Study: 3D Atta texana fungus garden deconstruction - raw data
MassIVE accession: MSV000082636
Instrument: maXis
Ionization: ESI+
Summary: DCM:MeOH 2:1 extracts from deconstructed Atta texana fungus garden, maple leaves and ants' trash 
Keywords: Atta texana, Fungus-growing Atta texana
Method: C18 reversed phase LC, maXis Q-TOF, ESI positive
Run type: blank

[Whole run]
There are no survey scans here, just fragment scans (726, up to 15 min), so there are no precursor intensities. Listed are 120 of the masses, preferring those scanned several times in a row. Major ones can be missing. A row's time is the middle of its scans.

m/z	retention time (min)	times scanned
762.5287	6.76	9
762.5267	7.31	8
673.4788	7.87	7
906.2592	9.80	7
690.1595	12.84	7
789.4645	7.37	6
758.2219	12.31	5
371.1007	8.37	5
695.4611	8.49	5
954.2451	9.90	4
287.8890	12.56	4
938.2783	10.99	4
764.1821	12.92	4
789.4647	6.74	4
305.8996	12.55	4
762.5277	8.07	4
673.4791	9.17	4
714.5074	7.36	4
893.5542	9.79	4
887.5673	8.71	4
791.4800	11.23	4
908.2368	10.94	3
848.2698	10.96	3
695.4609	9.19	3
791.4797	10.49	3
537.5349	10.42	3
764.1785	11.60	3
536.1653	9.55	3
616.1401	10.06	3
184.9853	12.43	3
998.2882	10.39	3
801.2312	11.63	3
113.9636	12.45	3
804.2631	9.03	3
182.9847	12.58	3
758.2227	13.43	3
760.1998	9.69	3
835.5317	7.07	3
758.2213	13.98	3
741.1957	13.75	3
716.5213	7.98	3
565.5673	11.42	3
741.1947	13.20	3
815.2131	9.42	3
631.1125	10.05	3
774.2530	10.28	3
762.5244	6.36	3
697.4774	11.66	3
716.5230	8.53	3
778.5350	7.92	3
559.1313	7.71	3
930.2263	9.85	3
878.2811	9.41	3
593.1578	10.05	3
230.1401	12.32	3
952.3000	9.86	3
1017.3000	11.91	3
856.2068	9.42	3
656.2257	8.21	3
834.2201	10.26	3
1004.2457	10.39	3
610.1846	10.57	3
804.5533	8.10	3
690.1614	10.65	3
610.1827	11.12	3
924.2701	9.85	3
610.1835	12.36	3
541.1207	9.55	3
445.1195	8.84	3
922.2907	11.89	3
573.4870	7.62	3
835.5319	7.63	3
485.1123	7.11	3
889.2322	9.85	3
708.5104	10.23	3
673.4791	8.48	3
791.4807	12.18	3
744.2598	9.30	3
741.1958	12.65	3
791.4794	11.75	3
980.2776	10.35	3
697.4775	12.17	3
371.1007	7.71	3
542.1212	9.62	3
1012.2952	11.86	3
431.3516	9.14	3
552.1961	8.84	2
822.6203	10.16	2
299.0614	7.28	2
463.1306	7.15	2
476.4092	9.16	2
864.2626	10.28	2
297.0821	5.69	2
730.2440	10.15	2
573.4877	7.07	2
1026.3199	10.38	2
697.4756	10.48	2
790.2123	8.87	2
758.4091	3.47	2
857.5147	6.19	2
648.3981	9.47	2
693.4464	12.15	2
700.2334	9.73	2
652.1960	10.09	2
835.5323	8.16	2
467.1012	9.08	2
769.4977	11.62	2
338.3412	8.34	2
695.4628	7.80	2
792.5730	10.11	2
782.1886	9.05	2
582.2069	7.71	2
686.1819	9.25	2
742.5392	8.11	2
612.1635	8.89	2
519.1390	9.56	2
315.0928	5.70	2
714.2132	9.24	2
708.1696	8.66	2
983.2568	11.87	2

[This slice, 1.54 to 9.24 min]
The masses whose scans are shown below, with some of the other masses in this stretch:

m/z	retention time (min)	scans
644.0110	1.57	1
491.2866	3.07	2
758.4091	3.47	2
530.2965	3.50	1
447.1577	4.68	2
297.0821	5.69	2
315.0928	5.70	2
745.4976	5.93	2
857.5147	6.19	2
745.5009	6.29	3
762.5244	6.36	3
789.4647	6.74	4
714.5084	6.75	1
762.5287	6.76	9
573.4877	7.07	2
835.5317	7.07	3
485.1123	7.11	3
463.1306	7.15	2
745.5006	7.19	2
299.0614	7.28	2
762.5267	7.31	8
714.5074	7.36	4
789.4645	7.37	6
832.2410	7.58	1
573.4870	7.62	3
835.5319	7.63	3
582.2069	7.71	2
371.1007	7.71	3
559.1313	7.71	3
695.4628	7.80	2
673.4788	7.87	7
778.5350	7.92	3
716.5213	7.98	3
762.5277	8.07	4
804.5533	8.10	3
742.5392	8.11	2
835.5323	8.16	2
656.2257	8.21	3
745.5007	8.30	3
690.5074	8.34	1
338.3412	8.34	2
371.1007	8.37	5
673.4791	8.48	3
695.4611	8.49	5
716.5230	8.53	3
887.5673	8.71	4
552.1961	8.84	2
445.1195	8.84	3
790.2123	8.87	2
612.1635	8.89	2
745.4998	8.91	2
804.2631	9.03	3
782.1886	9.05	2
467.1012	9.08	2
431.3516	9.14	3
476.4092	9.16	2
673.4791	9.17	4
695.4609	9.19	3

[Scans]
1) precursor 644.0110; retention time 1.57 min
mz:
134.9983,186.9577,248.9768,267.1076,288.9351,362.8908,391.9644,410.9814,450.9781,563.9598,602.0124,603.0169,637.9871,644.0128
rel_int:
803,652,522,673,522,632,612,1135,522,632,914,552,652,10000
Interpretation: Reads as inorganic or metal-containing ion. Confidence 0.65.

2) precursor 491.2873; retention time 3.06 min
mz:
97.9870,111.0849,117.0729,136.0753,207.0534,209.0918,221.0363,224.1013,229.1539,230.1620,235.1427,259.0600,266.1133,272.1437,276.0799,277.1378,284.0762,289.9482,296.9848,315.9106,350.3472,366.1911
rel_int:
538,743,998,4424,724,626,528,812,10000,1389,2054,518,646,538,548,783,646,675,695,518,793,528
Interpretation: C25H39N4O6+; most likely C25H38N4O6 as [M+H]+. No structure assigned. Confidence 0.91.
Peaks:
  366.1911 = C19H28NO6+
  277.1378 = C11H21N2O6+
  266.1133 = C12H16N3O4+
  235.1427 = C13H19N2O2+
  229.1539 = C11H21N2O3+
  209.0918 = C10H13N2O3+
  136.0753 = C8H10NO+
  97.9870 = C3NO3+
Structure candidates for C25H38N4O6 [M+H]+, most likely first:
  tyrosyl-l-valyl-l-prolyl-l-leucine, CC(C)CC(NC(=O)C1CCCN1C(=O)C(NC(=O)C(N)Cc1ccc(O)cc1)C(C)C)C(=O)O, p=46%
  CCC(C)C(NC(=O)C1CCCN1C(=O)C(NC(=O)C(N)Cc1ccc(O)cc1)C(C)C)C(=O)O (in silico), p=9%
  other, p=45%

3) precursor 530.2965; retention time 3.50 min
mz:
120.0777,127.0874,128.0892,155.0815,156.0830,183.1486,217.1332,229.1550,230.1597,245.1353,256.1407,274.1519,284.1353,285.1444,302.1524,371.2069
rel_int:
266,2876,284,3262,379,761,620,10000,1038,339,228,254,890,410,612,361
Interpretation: C27H40N5O6+; most likely C27H39N5O6 as [M+H]+. No structure assigned. Confidence 0.97.
Peaks:
  285.1444 = C13H21N2O5+
  284.1353 = C11H18N5O4+
  229.1550 = C11H21N2O3+
  217.1332 = C13H17N2O+
  183.1486 = C10H19N2O+
  155.0815 = C7H11N2O2+
  127.0874 = C6H11N2O+
Structure candidates for C27H39N5O6 [M+H]+, most likely first:
  CCC(C)C(NC(=O)C1CCCN1C(=O)C(Cc1ccccc1)NC(=O)C1CCCN1C(=O)CN)C(=O)O, p=49%
  CC(C)CC(NC(=O)C1CCCN1C(=O)C(Cc1ccccc1)NC(=O)C1CCCN1C(=O)CN)C(=O)O, p=21%
  other, p=30%

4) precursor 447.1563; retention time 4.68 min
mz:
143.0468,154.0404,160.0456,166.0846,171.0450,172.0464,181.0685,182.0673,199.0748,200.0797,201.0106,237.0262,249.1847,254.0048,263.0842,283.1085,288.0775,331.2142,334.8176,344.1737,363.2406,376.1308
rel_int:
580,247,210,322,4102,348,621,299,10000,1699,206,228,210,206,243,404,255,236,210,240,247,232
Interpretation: C22H27N2O6S+; most likely C22H26N2O6S as [M+H]+. No structure assigned. Confidence 0.71.
Peaks:
  283.1085 = C16H15N2O3+
  181.0685 = C10H13OS+

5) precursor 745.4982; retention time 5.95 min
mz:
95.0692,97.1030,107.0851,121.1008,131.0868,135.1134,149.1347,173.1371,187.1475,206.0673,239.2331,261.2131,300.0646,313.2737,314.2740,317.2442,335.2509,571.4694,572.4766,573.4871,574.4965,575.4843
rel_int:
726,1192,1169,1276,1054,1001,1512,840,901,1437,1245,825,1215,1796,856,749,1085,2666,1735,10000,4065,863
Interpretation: C40H74O10P+; most likely C40H73O10P as [M+H]+. No structure assigned. Confidence 0.97. Class: Glycerophospholipids.
Peaks:
  574.4965 = C37H66O4+•
  573.4871 = C37H65O4+
  572.4766 = C37H64O4+•
  571.4694 = C37H63O4+
  313.2737 = C19H37O3+
  187.1475 = C14H19+
  121.1008 = C9H13+
  107.0851 = C8H11+

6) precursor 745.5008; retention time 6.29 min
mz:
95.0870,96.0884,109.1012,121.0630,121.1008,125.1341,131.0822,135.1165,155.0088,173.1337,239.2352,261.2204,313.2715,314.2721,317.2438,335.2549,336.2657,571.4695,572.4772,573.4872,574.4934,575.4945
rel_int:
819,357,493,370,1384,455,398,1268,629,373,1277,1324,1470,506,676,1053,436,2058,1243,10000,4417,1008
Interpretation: C40H74O10P+; most likely C40H73O10P as [M+H]+. No structure assigned. Confidence 0.95.
Peaks:
  573.4872 = C37H65O4+
  572.4772 = C37H64O4+•
  571.4695 = C37H63O4+
  261.2204 = C18H29O+
  135.1165 = C10H15+
  121.1008 = C9H13+
  109.1012 = C8H13+

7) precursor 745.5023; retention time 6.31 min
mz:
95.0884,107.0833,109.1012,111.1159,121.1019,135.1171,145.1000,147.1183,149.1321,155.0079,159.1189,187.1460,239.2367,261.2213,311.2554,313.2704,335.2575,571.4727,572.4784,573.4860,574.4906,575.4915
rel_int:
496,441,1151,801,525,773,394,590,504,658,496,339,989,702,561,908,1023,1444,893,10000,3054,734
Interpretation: C40H74O10P+; most likely C40H73O10P as [M+H]+. No structure assigned. Confidence 0.96. Class: Glycerophospholipids.
Peaks:
  573.4860 = C37H65O4+
  571.4727 = C37H63O4+
  335.2575 = C21H35O3+
  261.2213 = C18H29O+
  239.2367 = C16H31O+
  149.1321 = C11H17+
  135.1171 = C10H15+
  121.1019 = C9H13+
  111.1159 = C8H15+
  109.1012 = C8H13+

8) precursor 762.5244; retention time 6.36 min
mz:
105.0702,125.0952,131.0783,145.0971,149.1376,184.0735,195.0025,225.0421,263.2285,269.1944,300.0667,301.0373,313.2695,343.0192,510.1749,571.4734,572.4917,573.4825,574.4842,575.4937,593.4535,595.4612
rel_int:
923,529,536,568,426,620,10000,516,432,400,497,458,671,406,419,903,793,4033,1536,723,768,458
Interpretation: Level 3: PG 34:3 | C40H73O10P | [M+NH4]+.
Peaks:
  571.4734 = C37H63O4+
  125.0952 = C8H13O+
  105.0702 = C8H9+

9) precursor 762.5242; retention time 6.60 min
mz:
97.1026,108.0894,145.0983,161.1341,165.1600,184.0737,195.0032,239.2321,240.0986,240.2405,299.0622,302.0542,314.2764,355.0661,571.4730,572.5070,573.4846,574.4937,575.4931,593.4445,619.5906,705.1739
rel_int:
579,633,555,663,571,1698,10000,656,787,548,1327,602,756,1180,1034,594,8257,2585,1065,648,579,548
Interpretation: Ion formula C40H77NO10P+; adduct and structure open. Confidence 0.92.
Peaks:
  574.4937 = C33H69NO4P+
  573.4846 = C37H65O4+
  571.4730 = C37H63O4+
  240.0986 = C8H19NO5P+
  184.0737 = C5H15NO4P+

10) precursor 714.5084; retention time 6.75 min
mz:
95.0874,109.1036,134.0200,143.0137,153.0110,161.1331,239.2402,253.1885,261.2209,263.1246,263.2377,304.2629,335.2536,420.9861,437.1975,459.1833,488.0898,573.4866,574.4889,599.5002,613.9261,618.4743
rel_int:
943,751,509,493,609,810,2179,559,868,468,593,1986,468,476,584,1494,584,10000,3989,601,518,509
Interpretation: phosphatidylethanolamine; PE 34:3; C39H72NO8P; [M+H]+. Sum composition; the individual chains are not resolved.
Peaks:
  573.4866 = C37H65O4+
  304.2629 = C20H34NO+
  263.2377 = C18H31O+
  261.2209 = C18H29O+
  161.1331 = C12H17+

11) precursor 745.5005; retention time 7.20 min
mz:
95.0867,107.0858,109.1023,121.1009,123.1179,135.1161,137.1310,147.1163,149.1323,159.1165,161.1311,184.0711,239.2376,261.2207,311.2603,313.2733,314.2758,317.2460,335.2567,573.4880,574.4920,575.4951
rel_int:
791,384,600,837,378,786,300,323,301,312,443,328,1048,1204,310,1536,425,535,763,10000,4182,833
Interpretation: C40H74O10P+; most likely C40H73O10P as [M+H]+. No structure assigned. Confidence 0.98.
Peaks:
  573.4880 = C37H65O4+
  335.2567 = C21H35O3+
  317.2460 = C21H33O2+
  313.2733 = C19H37O3+
  261.2207 = C18H29O+
  239.2376 = C16H31O+
  135.1161 = C10H15+
  121.1009 = C9H13+

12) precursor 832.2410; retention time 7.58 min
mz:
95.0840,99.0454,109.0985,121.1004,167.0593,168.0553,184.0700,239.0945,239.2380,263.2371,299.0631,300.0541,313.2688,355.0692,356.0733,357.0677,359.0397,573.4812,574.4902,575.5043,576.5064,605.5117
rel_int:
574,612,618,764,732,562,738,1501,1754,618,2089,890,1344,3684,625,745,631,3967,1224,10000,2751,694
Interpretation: Small ions: 168.0553 C10H6N3+, 121.1004 C9H13+. No formula scored well. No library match.

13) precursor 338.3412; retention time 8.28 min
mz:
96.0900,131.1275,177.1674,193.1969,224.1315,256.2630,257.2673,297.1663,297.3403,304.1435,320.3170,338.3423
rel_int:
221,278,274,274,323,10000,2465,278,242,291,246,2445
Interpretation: C22H44NO+; most likely C22H43NO as [M+H]+. No structure assigned. Confidence 0.93.
Peaks:
  338.3423 = C22H44NO+ precursor
  256.2630 = C16H34NO+ (loss of C6H10)
Structure candidates for C22H43NO [M+H]+, most likely first:
  N-cyclohexylhexadecanamide, CCCCCCCCCCCCCCCC(=O)NC1CCCCC1, p=34%
  other, p=66%

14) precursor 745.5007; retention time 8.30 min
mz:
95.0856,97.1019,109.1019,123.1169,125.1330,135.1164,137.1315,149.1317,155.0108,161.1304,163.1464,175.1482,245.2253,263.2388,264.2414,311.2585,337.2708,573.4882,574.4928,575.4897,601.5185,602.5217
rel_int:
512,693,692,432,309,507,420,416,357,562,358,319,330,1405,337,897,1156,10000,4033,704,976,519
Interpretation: C40H74O10P+; most likely C40H73O10P as [M+H]+. No structure assigned. Confidence 0.99.
Peaks:
  601.5185 = C39H69O4+
  573.4882 = C37H65O4+
  311.2585 = C19H35O3+
  149.1317 = C11H17+
  137.1315 = C10H17+
  135.1164 = C10H15+
  123.1169 = C9H15+
  109.1019 = C8H13+
  97.1019 = C7H13+
  95.0856 = C7H11+

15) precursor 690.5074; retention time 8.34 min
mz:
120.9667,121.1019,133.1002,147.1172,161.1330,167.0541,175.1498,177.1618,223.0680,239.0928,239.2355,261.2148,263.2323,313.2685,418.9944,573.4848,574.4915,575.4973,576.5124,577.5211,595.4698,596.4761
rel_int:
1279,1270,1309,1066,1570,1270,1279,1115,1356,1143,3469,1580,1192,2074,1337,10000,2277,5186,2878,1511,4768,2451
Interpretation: Best ion formula, uncertain: C37H73NO8P+. Confidence 0.87.
Peaks:
  595.4698 = C32H68O7P+ (loss of C5H5NO)
  576.5124 = C33H71NO4P+
  239.2355 = C16H31O+
  239.0928 = C15H13NO2+•
  161.1330 = C12H17+
  147.1172 = C11H15+
  133.1002 = C10H13+
  121.1019 = C9H13+

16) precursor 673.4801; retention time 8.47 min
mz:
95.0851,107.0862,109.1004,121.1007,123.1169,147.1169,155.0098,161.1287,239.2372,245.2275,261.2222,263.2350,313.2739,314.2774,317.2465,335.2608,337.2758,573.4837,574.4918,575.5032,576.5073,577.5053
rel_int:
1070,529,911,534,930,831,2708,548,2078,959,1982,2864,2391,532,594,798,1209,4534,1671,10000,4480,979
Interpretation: C37H70O8P+; most likely C37H69O8P as [M+H]+. No structure assigned. Confidence 0.95.
Peaks:
  575.5032 = C37H67O4+ (loss of H3PO4)
  317.2465 = C21H33O2+
  313.2739 = C19H37O3+
  261.2222 = C18H29O+
  239.2372 = C16H31O+
  155.0098 = C3H8O5P+
  147.1169 = C11H15+
  123.1169 = C9H15+
  121.1007 = C9H13+
  109.1004 = C8H13+
  107.0862 = C8H11+
  95.0851 = C7H11+

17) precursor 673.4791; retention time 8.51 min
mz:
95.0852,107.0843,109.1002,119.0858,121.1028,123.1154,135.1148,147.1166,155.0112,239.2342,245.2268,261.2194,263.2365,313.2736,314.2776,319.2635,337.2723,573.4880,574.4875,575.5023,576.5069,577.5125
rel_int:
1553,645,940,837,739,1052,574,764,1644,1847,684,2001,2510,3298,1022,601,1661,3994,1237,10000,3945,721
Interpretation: C37H70O8P+; most likely C37H69O8P as [M+H]+. No structure assigned. Confidence 0.94.
Peaks:
  575.5023 = C37H67O4+ (loss of H3PO4)
  573.4880 = C37H65O4+
  337.2723 = C21H37O3+
  319.2635 = C21H35O2+
  313.2736 = C19H37O3+
  263.2365 = C18H31O+
  245.2268 = C18H29+
  155.0112 = C3H8O5P+
  147.1166 = C11H15+
  119.0858 = C9H11+
  109.1002 = C8H13+
  95.0852 = C7H11+

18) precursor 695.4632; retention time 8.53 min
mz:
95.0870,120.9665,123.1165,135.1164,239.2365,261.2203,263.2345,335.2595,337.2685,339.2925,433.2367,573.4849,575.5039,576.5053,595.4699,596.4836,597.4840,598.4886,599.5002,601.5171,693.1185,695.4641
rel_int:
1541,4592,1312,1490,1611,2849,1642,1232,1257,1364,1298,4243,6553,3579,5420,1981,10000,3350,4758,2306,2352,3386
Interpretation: Comes out with scan 16, and together they fit one molecule, C37H69O8P, as [M+H]+ there and [M+Na]+ here. So this ion is probably C37H69NaO8P+.
Peaks:
  695.4641 = C37H69NaO8P+ precursor
  599.5002 = C37H68NaO4+ (loss of HO4P)
  597.4840 = C37H66NaO4+ (loss of H3PO4)
  573.4849 = C35H66NaO4+
  433.2367 = C21H38O7P+
  335.2595 = C21H35O3+
  263.2345 = C16H32NaO+
  261.2203 = C18H29O+
  239.2365 = C16H31O+
  135.1164 = C10H15+
  123.1165 = C9H15+

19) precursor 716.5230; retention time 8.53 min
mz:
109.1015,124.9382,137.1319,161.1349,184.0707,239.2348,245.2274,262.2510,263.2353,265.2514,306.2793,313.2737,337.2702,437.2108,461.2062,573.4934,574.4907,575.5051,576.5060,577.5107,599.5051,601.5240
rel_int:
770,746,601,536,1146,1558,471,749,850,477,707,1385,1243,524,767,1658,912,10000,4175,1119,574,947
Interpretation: Ion formula C39H75NO8P+; adduct and structure open. Confidence 1.00.
Peaks:
  575.5051 = C37H67O4+
  313.2737 = C19H37O3+
  306.2793 = C20H36NO+
  265.2514 = C18H33O+
  245.2274 = C18H29+
  137.1319 = C10H17+
  109.1015 = C8H13+

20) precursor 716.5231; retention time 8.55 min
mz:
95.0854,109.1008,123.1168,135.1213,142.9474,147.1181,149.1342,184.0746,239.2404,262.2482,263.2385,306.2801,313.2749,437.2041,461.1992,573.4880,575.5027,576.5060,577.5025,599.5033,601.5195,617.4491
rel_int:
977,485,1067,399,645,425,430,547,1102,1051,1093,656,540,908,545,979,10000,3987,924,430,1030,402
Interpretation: Ion formula C39H75NO8P+; adduct and structure open. Confidence 1.00.
Peaks:
  575.5027 = C37H67O4+
  573.4880 = C37H65O4+
  313.2749 = C19H37O3+
  306.2801 = C20H36NO+
  184.0746 = C12H10NO+
  123.1168 = C9H15+
  109.1008 = C8H13+
  95.0854 = C7H11+

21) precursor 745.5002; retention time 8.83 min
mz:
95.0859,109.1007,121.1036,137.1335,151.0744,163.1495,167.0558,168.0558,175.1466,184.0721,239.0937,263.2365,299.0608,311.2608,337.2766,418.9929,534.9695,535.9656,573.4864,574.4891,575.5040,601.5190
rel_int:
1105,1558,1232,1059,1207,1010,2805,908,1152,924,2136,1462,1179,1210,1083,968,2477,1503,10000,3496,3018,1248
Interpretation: C40H74O10P+; most likely C40H73O10P as [M+H]+. No structure assigned. Confidence 0.95. Class: Glycerophospholipids.
Peaks:
  601.5190 = C39H69O4+
  575.5040 = C37H67O4+
  573.4864 = C37H65O4+
  263.2365 = C18H31O+
  167.0558 = C5H11O6+
  151.0744 = C9H11O2+
  109.1007 = C8H13+
  95.0859 = C7H11+

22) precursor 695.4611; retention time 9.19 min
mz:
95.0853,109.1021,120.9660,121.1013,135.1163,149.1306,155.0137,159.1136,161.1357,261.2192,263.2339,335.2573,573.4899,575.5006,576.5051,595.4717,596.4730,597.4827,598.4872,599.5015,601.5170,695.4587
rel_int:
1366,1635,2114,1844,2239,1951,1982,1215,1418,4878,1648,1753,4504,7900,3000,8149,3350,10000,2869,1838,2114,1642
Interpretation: C37H69NaO8P+; most likely C37H69O8P as [M+Na]+. No structure assigned. Confidence 0.94.
Peaks:
  695.4587 = C37H69NaO8P+ precursor
  599.5015 = C37H68NaO4+ (loss of HO4P)
  597.4827 = C37H66NaO4+ (loss of H3PO4)
  575.5006 = C35H68NaO4+
  335.2573 = C21H35O3+
  263.2339 = C16H32NaO+
  261.2192 = C16H30NaO+
  135.1163 = C10H15+
  121.1013 = C9H13+
  109.1021 = C8H13+
  95.0853 = C7H11+

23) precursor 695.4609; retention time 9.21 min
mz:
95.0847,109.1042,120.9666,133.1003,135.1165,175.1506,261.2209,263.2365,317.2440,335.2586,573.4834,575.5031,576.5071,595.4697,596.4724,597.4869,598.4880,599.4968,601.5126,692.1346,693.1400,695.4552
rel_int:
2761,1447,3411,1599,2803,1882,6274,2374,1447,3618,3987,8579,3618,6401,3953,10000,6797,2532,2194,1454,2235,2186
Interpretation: C37H69NaO8P+; most likely C37H69O8P as [M+Na]+. No structure assigned. Confidence 0.94. Class: Glycerophospholipids.
Peaks:
  695.4552 = C37H69NaO8P+ precursor
  597.4869 = C37H66NaO4+ (loss of H3PO4)
  575.5031 = C35H68NaO4+
  573.4834 = C35H66NaO4+
  335.2586 = C21H35O3+
  317.2440 = C19H34NaO2+
  263.2365 = C18H31O+
  261.2209 = C18H29O+
  135.1165 = C10H15+
  133.1003 = C10H13+
  95.0847 = C7H11+

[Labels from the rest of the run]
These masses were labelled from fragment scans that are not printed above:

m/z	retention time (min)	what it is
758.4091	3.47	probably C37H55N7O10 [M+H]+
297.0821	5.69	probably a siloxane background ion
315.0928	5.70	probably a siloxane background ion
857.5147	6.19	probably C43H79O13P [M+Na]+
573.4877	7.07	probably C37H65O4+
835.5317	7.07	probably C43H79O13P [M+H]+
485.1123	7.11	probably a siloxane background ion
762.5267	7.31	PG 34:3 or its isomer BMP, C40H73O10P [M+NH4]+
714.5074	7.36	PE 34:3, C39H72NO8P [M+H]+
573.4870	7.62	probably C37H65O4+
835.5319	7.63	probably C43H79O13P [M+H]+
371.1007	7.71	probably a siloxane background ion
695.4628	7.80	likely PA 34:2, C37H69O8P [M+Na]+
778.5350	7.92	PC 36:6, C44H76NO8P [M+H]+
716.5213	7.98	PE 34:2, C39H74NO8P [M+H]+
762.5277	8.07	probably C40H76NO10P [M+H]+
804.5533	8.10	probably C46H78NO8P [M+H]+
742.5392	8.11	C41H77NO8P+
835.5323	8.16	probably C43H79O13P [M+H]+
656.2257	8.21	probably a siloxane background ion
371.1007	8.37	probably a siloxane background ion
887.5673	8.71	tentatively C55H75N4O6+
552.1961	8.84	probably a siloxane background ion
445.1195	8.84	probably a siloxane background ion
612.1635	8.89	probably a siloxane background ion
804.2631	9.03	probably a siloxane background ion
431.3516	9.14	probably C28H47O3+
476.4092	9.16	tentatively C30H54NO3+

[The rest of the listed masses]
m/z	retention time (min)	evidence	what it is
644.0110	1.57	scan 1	probably an inorganic or metal-containing ion
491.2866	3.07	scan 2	probably C25H38N4O6 [M+H]+
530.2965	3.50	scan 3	probably C27H39N5O6 [M+H]+
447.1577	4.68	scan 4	probably C22H26N2O6S [M+H]+
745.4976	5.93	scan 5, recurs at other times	probably C40H73O10P [M+H]+ (perhaps background, or a peak's tail)
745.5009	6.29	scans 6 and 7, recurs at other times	probably C40H73O10P [M+H]+ (perhaps background, or a peak's tail)
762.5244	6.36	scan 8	PG 34:3 or its isomer BMP, C40H73O10P [M+NH4]+
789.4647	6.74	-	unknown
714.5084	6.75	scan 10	PE 34:3, C39H72NO8P [M+H]+
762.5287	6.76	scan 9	C40H77NO10P+
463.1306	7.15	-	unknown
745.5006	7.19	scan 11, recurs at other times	probably C40H73O10P [M+H]+ (perhaps background, or a peak's tail)
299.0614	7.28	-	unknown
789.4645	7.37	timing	probably [M+2Na-H]+ of the molecule that gives 762.5267 (PG 34:3 or its isomer BMP)
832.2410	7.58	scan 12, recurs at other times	unknown (perhaps background, or a peak's tail)
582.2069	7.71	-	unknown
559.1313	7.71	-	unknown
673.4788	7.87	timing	probably [M+H]+ of the molecule that gives 695.4628 (likely PA 34:2)
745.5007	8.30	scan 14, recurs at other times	probably C40H73O10P [M+H]+ (perhaps background, or a peak's tail)
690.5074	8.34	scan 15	tentatively C37H73NO8P+
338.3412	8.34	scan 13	probably C22H43NO [M+H]+
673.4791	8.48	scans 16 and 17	probably C37H69O8P [M+H]+
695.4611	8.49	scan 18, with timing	probably [M+Na]+ of the molecule that gives 673.4791 (C37H69O8P)
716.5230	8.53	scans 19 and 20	C39H75NO8P+
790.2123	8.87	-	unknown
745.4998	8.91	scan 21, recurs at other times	probably C40H73O10P [M+H]+ (perhaps background, or a peak's tail)
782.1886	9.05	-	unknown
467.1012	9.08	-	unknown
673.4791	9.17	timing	probably [M+H]+ of the molecule that gives 695.4609 (C37H69O8P)
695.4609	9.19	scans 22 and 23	probably C37H69O8P [M+Na]+

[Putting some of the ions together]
- At 7.31 min, 2 masses probably come from one molecule, PG 34:3 or its isomer BMP (C40H73O10P): 762.5267 [M+NH4]+ and 789.4645 [M+2Na-H]+.
- At 7.80 min, 2 masses probably come from one molecule, likely PA 34:2 (C37H69O8P): 695.4628 [M+Na]+ and 673.4788 [M+H]+.
- At 8.48 min, 2 masses probably come from one molecule, C37H69O8P: 673.4791 [M+H]+ and 695.4611 [M+Na]+.
- At 9.19 min, 2 masses probably come from one molecule, C37H69O8P: 695.4609 [M+Na]+ and 673.4791 [M+H]+.